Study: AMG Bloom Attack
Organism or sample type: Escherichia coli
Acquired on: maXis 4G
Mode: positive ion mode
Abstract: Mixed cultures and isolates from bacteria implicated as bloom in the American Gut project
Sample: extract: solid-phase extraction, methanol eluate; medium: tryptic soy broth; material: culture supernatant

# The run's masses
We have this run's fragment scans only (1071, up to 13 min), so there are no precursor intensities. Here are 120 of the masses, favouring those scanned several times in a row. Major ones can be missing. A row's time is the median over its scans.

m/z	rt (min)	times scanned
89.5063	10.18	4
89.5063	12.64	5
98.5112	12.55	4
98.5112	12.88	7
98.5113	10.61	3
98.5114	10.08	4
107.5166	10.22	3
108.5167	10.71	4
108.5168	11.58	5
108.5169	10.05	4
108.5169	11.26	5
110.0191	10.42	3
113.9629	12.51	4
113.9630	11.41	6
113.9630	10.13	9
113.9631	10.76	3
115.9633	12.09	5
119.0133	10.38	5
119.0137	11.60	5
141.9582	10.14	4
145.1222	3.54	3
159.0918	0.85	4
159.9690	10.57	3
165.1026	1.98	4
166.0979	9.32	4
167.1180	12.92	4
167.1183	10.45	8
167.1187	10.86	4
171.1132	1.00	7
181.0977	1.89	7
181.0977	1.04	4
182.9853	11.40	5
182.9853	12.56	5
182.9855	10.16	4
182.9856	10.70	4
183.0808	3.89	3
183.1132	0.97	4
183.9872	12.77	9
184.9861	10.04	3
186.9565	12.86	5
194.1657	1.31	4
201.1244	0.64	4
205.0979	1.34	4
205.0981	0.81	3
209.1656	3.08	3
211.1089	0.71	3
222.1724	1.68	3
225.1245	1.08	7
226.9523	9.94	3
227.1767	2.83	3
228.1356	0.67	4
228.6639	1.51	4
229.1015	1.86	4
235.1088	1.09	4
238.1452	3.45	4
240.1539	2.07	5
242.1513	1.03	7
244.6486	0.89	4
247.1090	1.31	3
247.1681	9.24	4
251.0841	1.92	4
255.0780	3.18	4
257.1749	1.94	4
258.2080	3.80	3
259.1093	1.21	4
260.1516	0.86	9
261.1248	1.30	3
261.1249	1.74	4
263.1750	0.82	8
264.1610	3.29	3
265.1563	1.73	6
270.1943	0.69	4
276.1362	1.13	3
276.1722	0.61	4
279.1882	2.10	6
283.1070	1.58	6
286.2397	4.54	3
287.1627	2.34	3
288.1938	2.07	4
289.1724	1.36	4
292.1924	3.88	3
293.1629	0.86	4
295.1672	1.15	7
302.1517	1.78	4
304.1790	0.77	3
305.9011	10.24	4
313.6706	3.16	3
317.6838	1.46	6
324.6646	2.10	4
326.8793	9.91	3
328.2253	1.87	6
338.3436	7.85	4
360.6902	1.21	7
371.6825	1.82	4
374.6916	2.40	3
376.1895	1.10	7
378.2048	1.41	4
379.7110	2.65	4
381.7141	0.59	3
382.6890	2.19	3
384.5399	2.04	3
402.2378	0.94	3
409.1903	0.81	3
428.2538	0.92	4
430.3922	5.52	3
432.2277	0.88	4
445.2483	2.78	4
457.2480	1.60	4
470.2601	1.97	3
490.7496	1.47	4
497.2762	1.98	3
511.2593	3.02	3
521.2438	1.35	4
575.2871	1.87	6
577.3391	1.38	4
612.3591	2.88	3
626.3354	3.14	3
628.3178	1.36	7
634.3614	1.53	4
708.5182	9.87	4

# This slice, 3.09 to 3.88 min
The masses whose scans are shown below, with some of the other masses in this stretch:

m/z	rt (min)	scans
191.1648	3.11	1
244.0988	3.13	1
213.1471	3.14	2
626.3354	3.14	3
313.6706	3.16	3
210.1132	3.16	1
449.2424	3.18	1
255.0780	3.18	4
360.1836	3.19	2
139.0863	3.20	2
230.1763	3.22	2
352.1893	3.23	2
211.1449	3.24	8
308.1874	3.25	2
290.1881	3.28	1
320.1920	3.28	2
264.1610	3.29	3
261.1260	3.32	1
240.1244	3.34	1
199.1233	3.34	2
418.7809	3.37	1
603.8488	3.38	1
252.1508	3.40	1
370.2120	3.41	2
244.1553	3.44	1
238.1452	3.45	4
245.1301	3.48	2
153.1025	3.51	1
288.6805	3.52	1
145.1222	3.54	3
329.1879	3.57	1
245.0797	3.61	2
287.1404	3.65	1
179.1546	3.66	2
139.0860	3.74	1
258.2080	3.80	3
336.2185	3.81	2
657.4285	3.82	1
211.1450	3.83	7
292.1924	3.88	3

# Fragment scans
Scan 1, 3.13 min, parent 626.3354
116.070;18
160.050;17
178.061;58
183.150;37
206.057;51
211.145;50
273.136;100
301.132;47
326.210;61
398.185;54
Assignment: Likely formula C31H43N7O7 ([M+H]+, ion C31H44N7O7+).
Assigned peaks: 116.070 = C5H10NO2+ | 160.050 = C8H6N3O+ | 178.061 = C8H8N3O2+ | 183.150 = C10H19N2O+ | 206.057 = C9H8N3O3+ | 211.145 = C11H19N2O2+ | 398.185 = C20H24N5O4+

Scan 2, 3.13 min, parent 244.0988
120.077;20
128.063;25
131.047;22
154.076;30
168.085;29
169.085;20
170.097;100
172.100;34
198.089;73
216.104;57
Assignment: Tentative composition C14H14NO3+. A better scan would help confirm this.

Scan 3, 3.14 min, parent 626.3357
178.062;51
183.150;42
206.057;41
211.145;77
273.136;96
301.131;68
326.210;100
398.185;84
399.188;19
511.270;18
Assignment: Likely formula C31H43N7O7 ([M+H]+, ion C31H44N7O7+).
Assigned peaks: 178.062 = C8H8N3O2+ | 183.150 = C10H19N2O+ | 206.057 = C9H8N3O3+ | 211.145 = C11H19N2O2+

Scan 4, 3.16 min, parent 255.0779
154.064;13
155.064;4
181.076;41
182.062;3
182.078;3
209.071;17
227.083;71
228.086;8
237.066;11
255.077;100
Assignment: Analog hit: 11-Hydroxycanthin-6-one | O=c1cccc2c1c1cc[nH]c3ccc(=O)n2c31 | [M+H]+ | delta +18.0106 | +H2O. That gives C14H11N2O3+. Treat the relationship as a lead only.
Assigned peaks: 154.064 = C11H8N+ (loss of C3H3NO3) | 181.076 = C12H9N2+ (loss of C2H2O3) | 209.071 = C13H9N2O+ (loss of CH2O2) | 227.083 = C13H11N2O2+ (loss of CO) | 237.066 = C14H9N2O2+ (loss of H2O) | 255.077 = C14H11N2O3+ precursor

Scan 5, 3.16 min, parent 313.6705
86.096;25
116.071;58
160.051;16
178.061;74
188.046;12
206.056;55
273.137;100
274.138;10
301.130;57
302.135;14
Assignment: Fragments with one fitting formula: 86.096 C5H12N+. Commonly read as 86.096 (leucine or isoleucine immonium), though other structures fit. No formula scored well. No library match.

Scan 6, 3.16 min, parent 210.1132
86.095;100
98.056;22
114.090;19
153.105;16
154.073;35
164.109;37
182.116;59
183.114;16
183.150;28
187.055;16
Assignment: The ion is C11H16NO3+.

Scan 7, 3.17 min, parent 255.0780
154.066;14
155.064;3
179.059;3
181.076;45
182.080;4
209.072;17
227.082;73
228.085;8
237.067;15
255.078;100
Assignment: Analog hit: 11-Hydroxycanthin-6-one | O=c1cccc2c1c1cc[nH]c3ccc(=O)n2c31 | [M+H]+ | delta +18.0106 | +H2O. That gives C14H11N2O3+. The formula is firmer than the structure.
Assigned peaks: 154.066 = C11H8N+ (loss of C3H3NO3) | 179.059 = C12H7N2+ (loss of C2H4O3) | 181.076 = C12H9N2+ (loss of C2H2O3) | 209.072 = C13H9N2O+ (loss of CH2O2) | 227.082 = C13H11N2O2+ (loss of CO) | 237.067 = C14H9N2O2+ (loss of H2O) | 255.078 = C14H11N2O3+ precursor

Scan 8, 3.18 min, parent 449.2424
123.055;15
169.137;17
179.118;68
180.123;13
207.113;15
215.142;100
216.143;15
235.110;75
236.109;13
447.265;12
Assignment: Likely formula C22H32N4O6 ([M+H]+, ion C22H33N4O6+).
Assigned peaks: 123.055 = C6H7N2O+ | 179.118 = C10H15N2O+ | 207.113 = C11H15N2O2+ | 215.142 = C15H19O+

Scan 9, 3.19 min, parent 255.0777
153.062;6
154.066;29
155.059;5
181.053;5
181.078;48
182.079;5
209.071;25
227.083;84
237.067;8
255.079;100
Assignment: Neutral losses: CO to 227.083, CH2O2 to 209.071, C2H2O3 to 181.078. No formula scored well. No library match.

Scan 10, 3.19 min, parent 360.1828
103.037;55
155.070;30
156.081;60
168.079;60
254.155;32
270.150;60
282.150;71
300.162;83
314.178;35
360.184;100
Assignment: Likely formula C20H25NO5 ([M+H]+, ion C20H26NO5+).
Assigned peaks: 103.037 = C4H7O3+ | 155.070 = C8H11O3+ | 156.081 = C11H10N+ | 168.079 = C12H10N+ (loss of C8H16O5) | 254.155 = C17H20NO+ (loss of C3H6O4) | 270.150 = C17H20NO2+ (loss of C3H6O3) | 282.150 = C18H20NO2+ (loss of C2H6O3) | 314.178 = C19H24NO3+ (loss of CH2O2)

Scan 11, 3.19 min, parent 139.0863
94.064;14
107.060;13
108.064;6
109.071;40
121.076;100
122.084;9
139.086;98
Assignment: Likely formula C7H10N2O ([M+H]+, ion C7H11N2O+).
Assigned peaks: 94.064 = C6H8N+ (loss of CH3NO) | 107.060 = C6H7N2+ (loss of CH4O) | 121.076 = C7H9N2+ (loss of H2O) | 139.086 = C7H11N2O+ precursor
Possible structures for C7H10N2O [M+H]+ (probability): 0.23 2-(3-methylpyrazin-2-yl)ethanol, Cc1nccnc1CCO | 0.21 2-(6-methylpyrazin-2-yl)ethanol, Cc1cncc(CCO)n1 | 0.05 2-(5-methylpyrazin-2-yl)ethanol, Cc1cnc(CCO)cn1 | 0.03 3-(2-methyl-1H-imidazol-5-yl)prop-2-en-1-ol, Cc1ncc(C=CCO)[nH]1 | 0.48 something else

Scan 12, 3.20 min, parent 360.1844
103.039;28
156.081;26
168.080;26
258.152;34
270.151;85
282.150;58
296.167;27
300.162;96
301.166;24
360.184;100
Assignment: Likely formula C20H25NO5 ([M+H]+, ion C20H26NO5+).
Assigned peaks: 103.039 = C4H7O3+ | 156.081 = C11H10N+ | 168.080 = C12H10N+ (loss of C8H16O5) | 270.151 = C17H20NO2+ (loss of C3H6O3) | 282.150 = C18H20NO2+ (loss of C2H6O3) | 296.167 = C19H22NO2+ (loss of CH2O2 + H2O) | 300.162 = C18H22NO3+ (loss of C2H4O2) | 360.184 = C20H26NO5+ precursor

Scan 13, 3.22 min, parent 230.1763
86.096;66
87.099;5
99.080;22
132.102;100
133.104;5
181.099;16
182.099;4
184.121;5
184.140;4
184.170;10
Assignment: Likely formula C12H23NO3 ([M+H]+, ion C12H24NO3+). Class: Carboxylic acids and derivatives. A better scan would help confirm this.
Assigned peaks: 86.096 = C5H12N+ (loss of C7H12O3) | 99.080 = C6H11O+ (loss of C6H13NO2) | 132.102 = C6H14NO2+ (loss of C6H10O) | 184.170 = C11H22NO+ (loss of CH2O2)

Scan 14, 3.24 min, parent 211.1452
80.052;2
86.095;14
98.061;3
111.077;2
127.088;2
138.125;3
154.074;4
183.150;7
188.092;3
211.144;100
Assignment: Tentative composition C11H19N2O2+. Class: Carboxylic acids and derivatives.
Assigned peaks: 86.095 = C5H12N+ (loss of C6H7NO2) | 98.061 = C5H8NO+ (loss of C6H11NO) | 183.150 = C10H19N2O+ (loss of CO) | 211.144 = C11H19N2O2+ precursor
Possible structures for C11H18N2O2 [M+H]+ (probability): 0.10 Cyclo(proline-leucine), CC(C)CC1NC(=O)C2CCCN2C1=O | 0.03 CCCCC1NC(=O)C2CCCN2C1=O | 0.87 something else

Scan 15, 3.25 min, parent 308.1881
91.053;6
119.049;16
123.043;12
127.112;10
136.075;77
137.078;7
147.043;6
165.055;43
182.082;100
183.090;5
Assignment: [M+H]+ of Tyr-C8:0 (C17H25NO4); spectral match. CCCCCCCC(=O)NC(Cc1ccc(O)cc1)C(=O)O No standard was run, so an isomer is possible.
Assigned peaks: 91.053 = C7H7+ benzyl/tropylium | 119.049 = C8H7O+ (loss of C9H19NO3) | 123.043 = C7H7O2+ (loss of C10H19NO2) | 127.112 = C8H15O+ (piece *C(=O)CCCCCCC) | 136.075 = C8H10NO+ tyrosine immonium | 147.043 = C9H7O2+ (loss of C8H19NO2) | 165.055 = C9H9O3+ (piece *C(Cc1ccc(O)cc1)C(=O)O) | 182.082 = C9H12NO3+ (piece *NC(Cc1ccc(O)cc1)C(=O)O)

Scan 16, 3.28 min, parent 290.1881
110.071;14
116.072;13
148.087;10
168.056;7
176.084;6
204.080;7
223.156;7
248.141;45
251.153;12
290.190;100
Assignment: Neutral losses: C3H6 to 248.141. Fragments with one fitting formula: 116.072 C5H10NO2+. No formula scored well. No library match.

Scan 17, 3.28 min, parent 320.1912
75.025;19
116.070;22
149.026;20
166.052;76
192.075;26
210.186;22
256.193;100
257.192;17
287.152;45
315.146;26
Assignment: Likely formula C15H29NO4S ([M+H]+, ion C15H30NO4S+).

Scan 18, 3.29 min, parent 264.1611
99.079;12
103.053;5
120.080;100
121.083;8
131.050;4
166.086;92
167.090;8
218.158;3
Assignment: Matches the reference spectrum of Phe-C6:0. Formula C15H21NO3, ion [M+H]+, structure CCCCCC(=O)NC(Cc1ccccc1)C(=O)O.
Assigned peaks: 99.079 = C6H11O+ (piece *C(=O)CCCCC) | 103.053 = C8H7+ (loss of C7H15NO3) | 120.080 = C8H10N+ phenylalanine immonium | 131.050 = C9H7O+ (loss of C6H15NO2) | 166.086 = C9H12NO2+ (piece *NC(Cc1ccccc1)C(=O)O)

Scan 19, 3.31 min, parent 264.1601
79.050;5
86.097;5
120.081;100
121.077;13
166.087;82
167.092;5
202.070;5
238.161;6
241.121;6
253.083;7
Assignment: Likely formula C15H21NO3 ([M+H]+, ion C15H22NO3+).
Assigned peaks: 86.097 = C5H12N+ (loss of C10H10O3) | 120.081 = C8H10N+ (loss of C7H12O3) | 166.087 = C9H12NO2+ (loss of C6H10O)
Possible structures for C15H21NO3 [M+H]+ (probability): 0.27 Phe-C6:0, CCCCCC(=O)NC(Cc1ccccc1)C(=O)O | 0.07 2-(4-methylpentanoylamino)-3-phenylpropanoic acid, CC(C)CCC(=O)NC(Cc1ccccc1)C(=O)O | 0.66 something else

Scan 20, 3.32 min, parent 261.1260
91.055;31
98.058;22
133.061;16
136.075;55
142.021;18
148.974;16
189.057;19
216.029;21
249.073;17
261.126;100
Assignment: Tentative composition C14H17N2O3+. A better scan would help confirm this.

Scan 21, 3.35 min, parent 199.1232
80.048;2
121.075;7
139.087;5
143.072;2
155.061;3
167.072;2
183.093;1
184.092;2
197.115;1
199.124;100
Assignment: The ion is C13H15N2+. A better scan would help confirm this.

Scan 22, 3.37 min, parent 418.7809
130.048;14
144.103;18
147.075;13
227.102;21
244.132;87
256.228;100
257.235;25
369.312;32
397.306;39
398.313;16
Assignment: Fragments with one fitting formula: 147.075 C5H11N2O3+. No formula scored well. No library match.

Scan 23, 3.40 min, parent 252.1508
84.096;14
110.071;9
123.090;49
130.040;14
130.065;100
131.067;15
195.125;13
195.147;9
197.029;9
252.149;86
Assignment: Likely formula C16H17N3 ([M+H]+, ion C16H18N3+). A better scan would help confirm this.
Assigned peaks: 110.071 = C5H8N3+ (loss of C11H10) | 130.040 = C7H4N3+ (loss of C9H14) | 130.065 = C9H8N+ (loss of C7H10N2) | 252.149 = C16H18N3+ precursor

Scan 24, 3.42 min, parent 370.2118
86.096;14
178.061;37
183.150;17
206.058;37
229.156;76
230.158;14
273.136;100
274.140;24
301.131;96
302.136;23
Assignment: Tentative composition C21H28N3O3+. This ion alone may not settle the call.
Assigned peaks: 86.096 = C5H12N+ | 178.061 = C8H8N3O2+ (loss of C13H20O) | 183.150 = C10H19N2O+ (loss of C11H9NO2) | 229.156 = C11H21N2O3+ (loss of C10H7N) | 273.136 = C19H17N2+

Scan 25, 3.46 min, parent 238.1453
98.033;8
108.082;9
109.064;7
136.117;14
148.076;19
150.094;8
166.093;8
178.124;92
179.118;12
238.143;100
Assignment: Likely formula C13H19NO3 ([M+H]+, ion C13H20NO3+). A better scan would help confirm this.
Assigned peaks: 109.064 = C7H9O+ (loss of C6H11NO2) | 148.076 = C9H10NO+ (loss of C4H10O2) | 178.124 = C11H16NO+ (loss of C2H4O2) | 238.143 = C13H20NO3+ precursor

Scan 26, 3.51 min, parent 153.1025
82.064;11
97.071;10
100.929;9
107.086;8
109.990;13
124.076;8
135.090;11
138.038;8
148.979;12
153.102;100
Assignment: Tentative composition C8H13N2O+. A better scan would help confirm this.

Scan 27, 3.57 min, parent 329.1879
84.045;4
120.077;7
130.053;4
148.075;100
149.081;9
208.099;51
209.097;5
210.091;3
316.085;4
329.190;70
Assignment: Formula candidates: C19H25N2O3+ 0.18. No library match.

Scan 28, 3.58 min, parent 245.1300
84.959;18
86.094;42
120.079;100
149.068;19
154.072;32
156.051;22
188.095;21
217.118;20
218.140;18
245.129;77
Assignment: [M+H]+ of C14H16N2O2; a weak lead is cyclo(L-Phe-D-Pro), O=C1NC(Cc2ccccc2)C(=O)N2CCCC12 or something close to it.

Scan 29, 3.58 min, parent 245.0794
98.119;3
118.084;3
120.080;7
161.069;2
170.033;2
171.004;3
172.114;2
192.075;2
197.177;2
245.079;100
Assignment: Fragments with one fitting formula: 118.084 C5H12NO2+. No formula scored well. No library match.

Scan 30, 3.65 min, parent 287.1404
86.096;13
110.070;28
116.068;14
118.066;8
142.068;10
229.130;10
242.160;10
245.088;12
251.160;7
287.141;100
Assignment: Tentative composition C16H19N2O3+. A better scan would help confirm this.

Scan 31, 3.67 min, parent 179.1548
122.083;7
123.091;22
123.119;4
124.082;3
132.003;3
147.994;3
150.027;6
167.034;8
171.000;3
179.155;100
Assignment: Likely formula C11H18N2 ([M+H]+, ion C11H19N2+).

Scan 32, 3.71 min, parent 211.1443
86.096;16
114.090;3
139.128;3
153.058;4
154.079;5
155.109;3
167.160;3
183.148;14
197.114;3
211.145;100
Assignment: The ion is C11H19N2O2+.
Assigned peaks: 86.096 = C5H12N+ (loss of C6H7NO2) | 114.090 = C6H12NO+ (loss of C5H7NO) | 183.148 = C10H19N2O+ (loss of CO) | 211.145 = C11H19N2O2+ precursor
Possible structures for C11H18N2O2 [M+H]+ (probability): 0.10 Cyclo(proline-leucine), CC(C)CC1NC(=O)C2CCCN2C1=O | 0.05 CCCCC1NC(=O)C2CCCN2C1=O | 0.85 something else

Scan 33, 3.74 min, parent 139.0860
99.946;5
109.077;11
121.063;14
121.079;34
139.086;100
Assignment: Tentative composition C7H11N2O+. A better scan would help confirm this.

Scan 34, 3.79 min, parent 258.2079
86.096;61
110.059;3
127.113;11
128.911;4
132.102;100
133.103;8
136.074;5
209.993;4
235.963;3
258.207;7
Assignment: Likely formula C14H27NO3 ([M+H]+, ion C14H28NO3+).
Assigned peaks: 86.096 = C5H12N+ (loss of C9H16O3) | 127.113 = C8H15O+ (loss of C6H13NO2) | 132.102 = C6H14NO2+ (loss of C8H14O) | 136.074 = C8H10NO+ | 258.207 = C14H28NO3+ precursor
Possible structures for C14H27NO3 [M+H]+ (probability): 0.14 Leu-C8:0, CCCCCCCC(=O)NC(CC(C)C)C(=O)O | 0.06 3-methyl-2-(octanoylamino)pentanoic acid, CCCCCCCC(=O)NC(C(=O)O)C(C)CC (in silico) | 0.80 something else

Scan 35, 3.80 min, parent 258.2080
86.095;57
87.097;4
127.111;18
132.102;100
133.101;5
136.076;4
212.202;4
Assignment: Likely formula C14H27NO3 ([M+H]+, ion C14H28NO3+).
Assigned peaks: 86.095 = C5H12N+ (loss of C9H16O3) | 127.111 = C8H15O+ (loss of C6H13NO2) | 132.102 = C6H14NO2+ (loss of C8H14O) | 133.101 = C10H13+
Possible structures for C14H27NO3 [M+H]+ (probability): 0.14 Leu-C8:0, CCCCCCCC(=O)NC(CC(C)C)C(=O)O | 0.06 3-methyl-2-(octanoylamino)pentanoic acid, CCCCCCCC(=O)NC(C(=O)O)C(C)CC (in silico) | 0.80 something else

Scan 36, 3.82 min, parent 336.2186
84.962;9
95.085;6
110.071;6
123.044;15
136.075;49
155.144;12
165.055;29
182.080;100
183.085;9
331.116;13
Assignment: [M+H]+ of C19H29NO4. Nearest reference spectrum C10:0 N-Acyl Tyrosine, CCCCCCCCCC(=O)NC(Cc1ccc(O)cc1)C(=O)O; the fit is partial, so an isomer is as likely.
Assigned peaks: 95.085 = C7H11+ | 123.044 = C7H7O2+ | 136.075 = C8H10NO+ | 155.144 = C10H19O+ (loss of C9H11NO3) | 165.055 = C9H9O3+ (loss of C10H21NO) | 182.080 = C9H12NO3+ (loss of C10H18O)

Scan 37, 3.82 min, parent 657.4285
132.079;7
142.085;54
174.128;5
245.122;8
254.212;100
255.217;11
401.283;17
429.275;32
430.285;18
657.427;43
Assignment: Tentative composition C36H57N4O7+.
Assigned peaks: 132.079 = C9H10N+ | 142.085 = C7H12NO2+ | 174.128 = C12H16N+ | 245.122 = C9H17N4O4+ | 254.212 = C15H28NO2+ | 429.275 = C25H37N2O4+ | 657.427 = C36H57N4O7+ precursor

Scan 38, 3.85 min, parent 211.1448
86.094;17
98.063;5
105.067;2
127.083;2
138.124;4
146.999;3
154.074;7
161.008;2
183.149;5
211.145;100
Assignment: Tentative composition C11H19N2O2+.

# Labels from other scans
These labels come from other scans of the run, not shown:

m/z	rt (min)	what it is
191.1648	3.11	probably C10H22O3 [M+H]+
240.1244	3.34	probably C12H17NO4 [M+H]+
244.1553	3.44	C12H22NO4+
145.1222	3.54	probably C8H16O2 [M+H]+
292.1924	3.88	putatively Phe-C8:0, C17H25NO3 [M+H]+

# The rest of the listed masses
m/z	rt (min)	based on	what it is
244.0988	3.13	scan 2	tentatively C14H14NO3+
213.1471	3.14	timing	probably [M+Na]+ of the molecule that gives 191.1648 (C10H22O3)
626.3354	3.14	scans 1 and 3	probably C31H43N7O7 [M+H]+
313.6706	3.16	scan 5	unlabelled
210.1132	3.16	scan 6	probably C11H16NO3+
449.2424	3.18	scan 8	probably C22H32N4O6 [M+H]+
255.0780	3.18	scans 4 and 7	C14H11N2O3+
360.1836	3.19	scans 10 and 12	probably C20H25NO5 [M+H]+
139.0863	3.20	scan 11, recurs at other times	probably C7H10N2O [M+H]+ (perhaps background, or a peak's tail)
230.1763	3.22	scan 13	probably C12H23NO3 [M+H]+
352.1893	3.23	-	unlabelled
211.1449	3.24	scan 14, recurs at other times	tentatively C11H19N2O2+ (perhaps background, or a peak's tail)
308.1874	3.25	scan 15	putatively Tyr-C8:0, C17H25NO4 [M+H]+
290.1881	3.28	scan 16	unlabelled
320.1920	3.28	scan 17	probably C15H29NO4S [M+H]+
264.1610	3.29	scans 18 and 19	putatively Phe-C6:0, C15H21NO3 [M+H]+
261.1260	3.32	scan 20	tentatively C14H17N2O3+
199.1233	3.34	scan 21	probably C13H15N2+
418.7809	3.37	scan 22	unlabelled
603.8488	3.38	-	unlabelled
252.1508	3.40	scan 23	probably C16H17N3 [M+H]+
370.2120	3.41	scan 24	tentatively C21H28N3O3+
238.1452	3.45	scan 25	probably C13H19NO3 [M+H]+
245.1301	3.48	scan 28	tentatively cyclo(L-Phe-D-Pro) or an isomer, C14H16N2O2 [M+H]+
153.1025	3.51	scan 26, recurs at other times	tentatively C8H13N2O+ (perhaps background, or a peak's tail)
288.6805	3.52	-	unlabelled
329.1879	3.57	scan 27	unlabelled
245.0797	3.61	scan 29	unlabelled
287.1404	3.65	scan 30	tentatively C16H19N2O3+
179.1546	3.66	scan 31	probably C11H18N2 [M+H]+
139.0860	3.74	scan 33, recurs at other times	tentatively C7H11N2O+ (perhaps background, or a peak's tail)
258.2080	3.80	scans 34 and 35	probably C14H27NO3 [M+H]+
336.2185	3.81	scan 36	tentatively C10:0 N-Acyl Tyrosine or an isomer, C19H29NO4 [M+H]+
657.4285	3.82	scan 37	tentatively C36H57N4O7+
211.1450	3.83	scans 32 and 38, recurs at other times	C11H19N2O2+ (perhaps background, or a peak's tail)

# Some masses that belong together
- At 3.11 min, 2 masses probably come from one molecule, C10H22O3: 191.1648 [M+H]+ and 213.1471 [M+Na]+.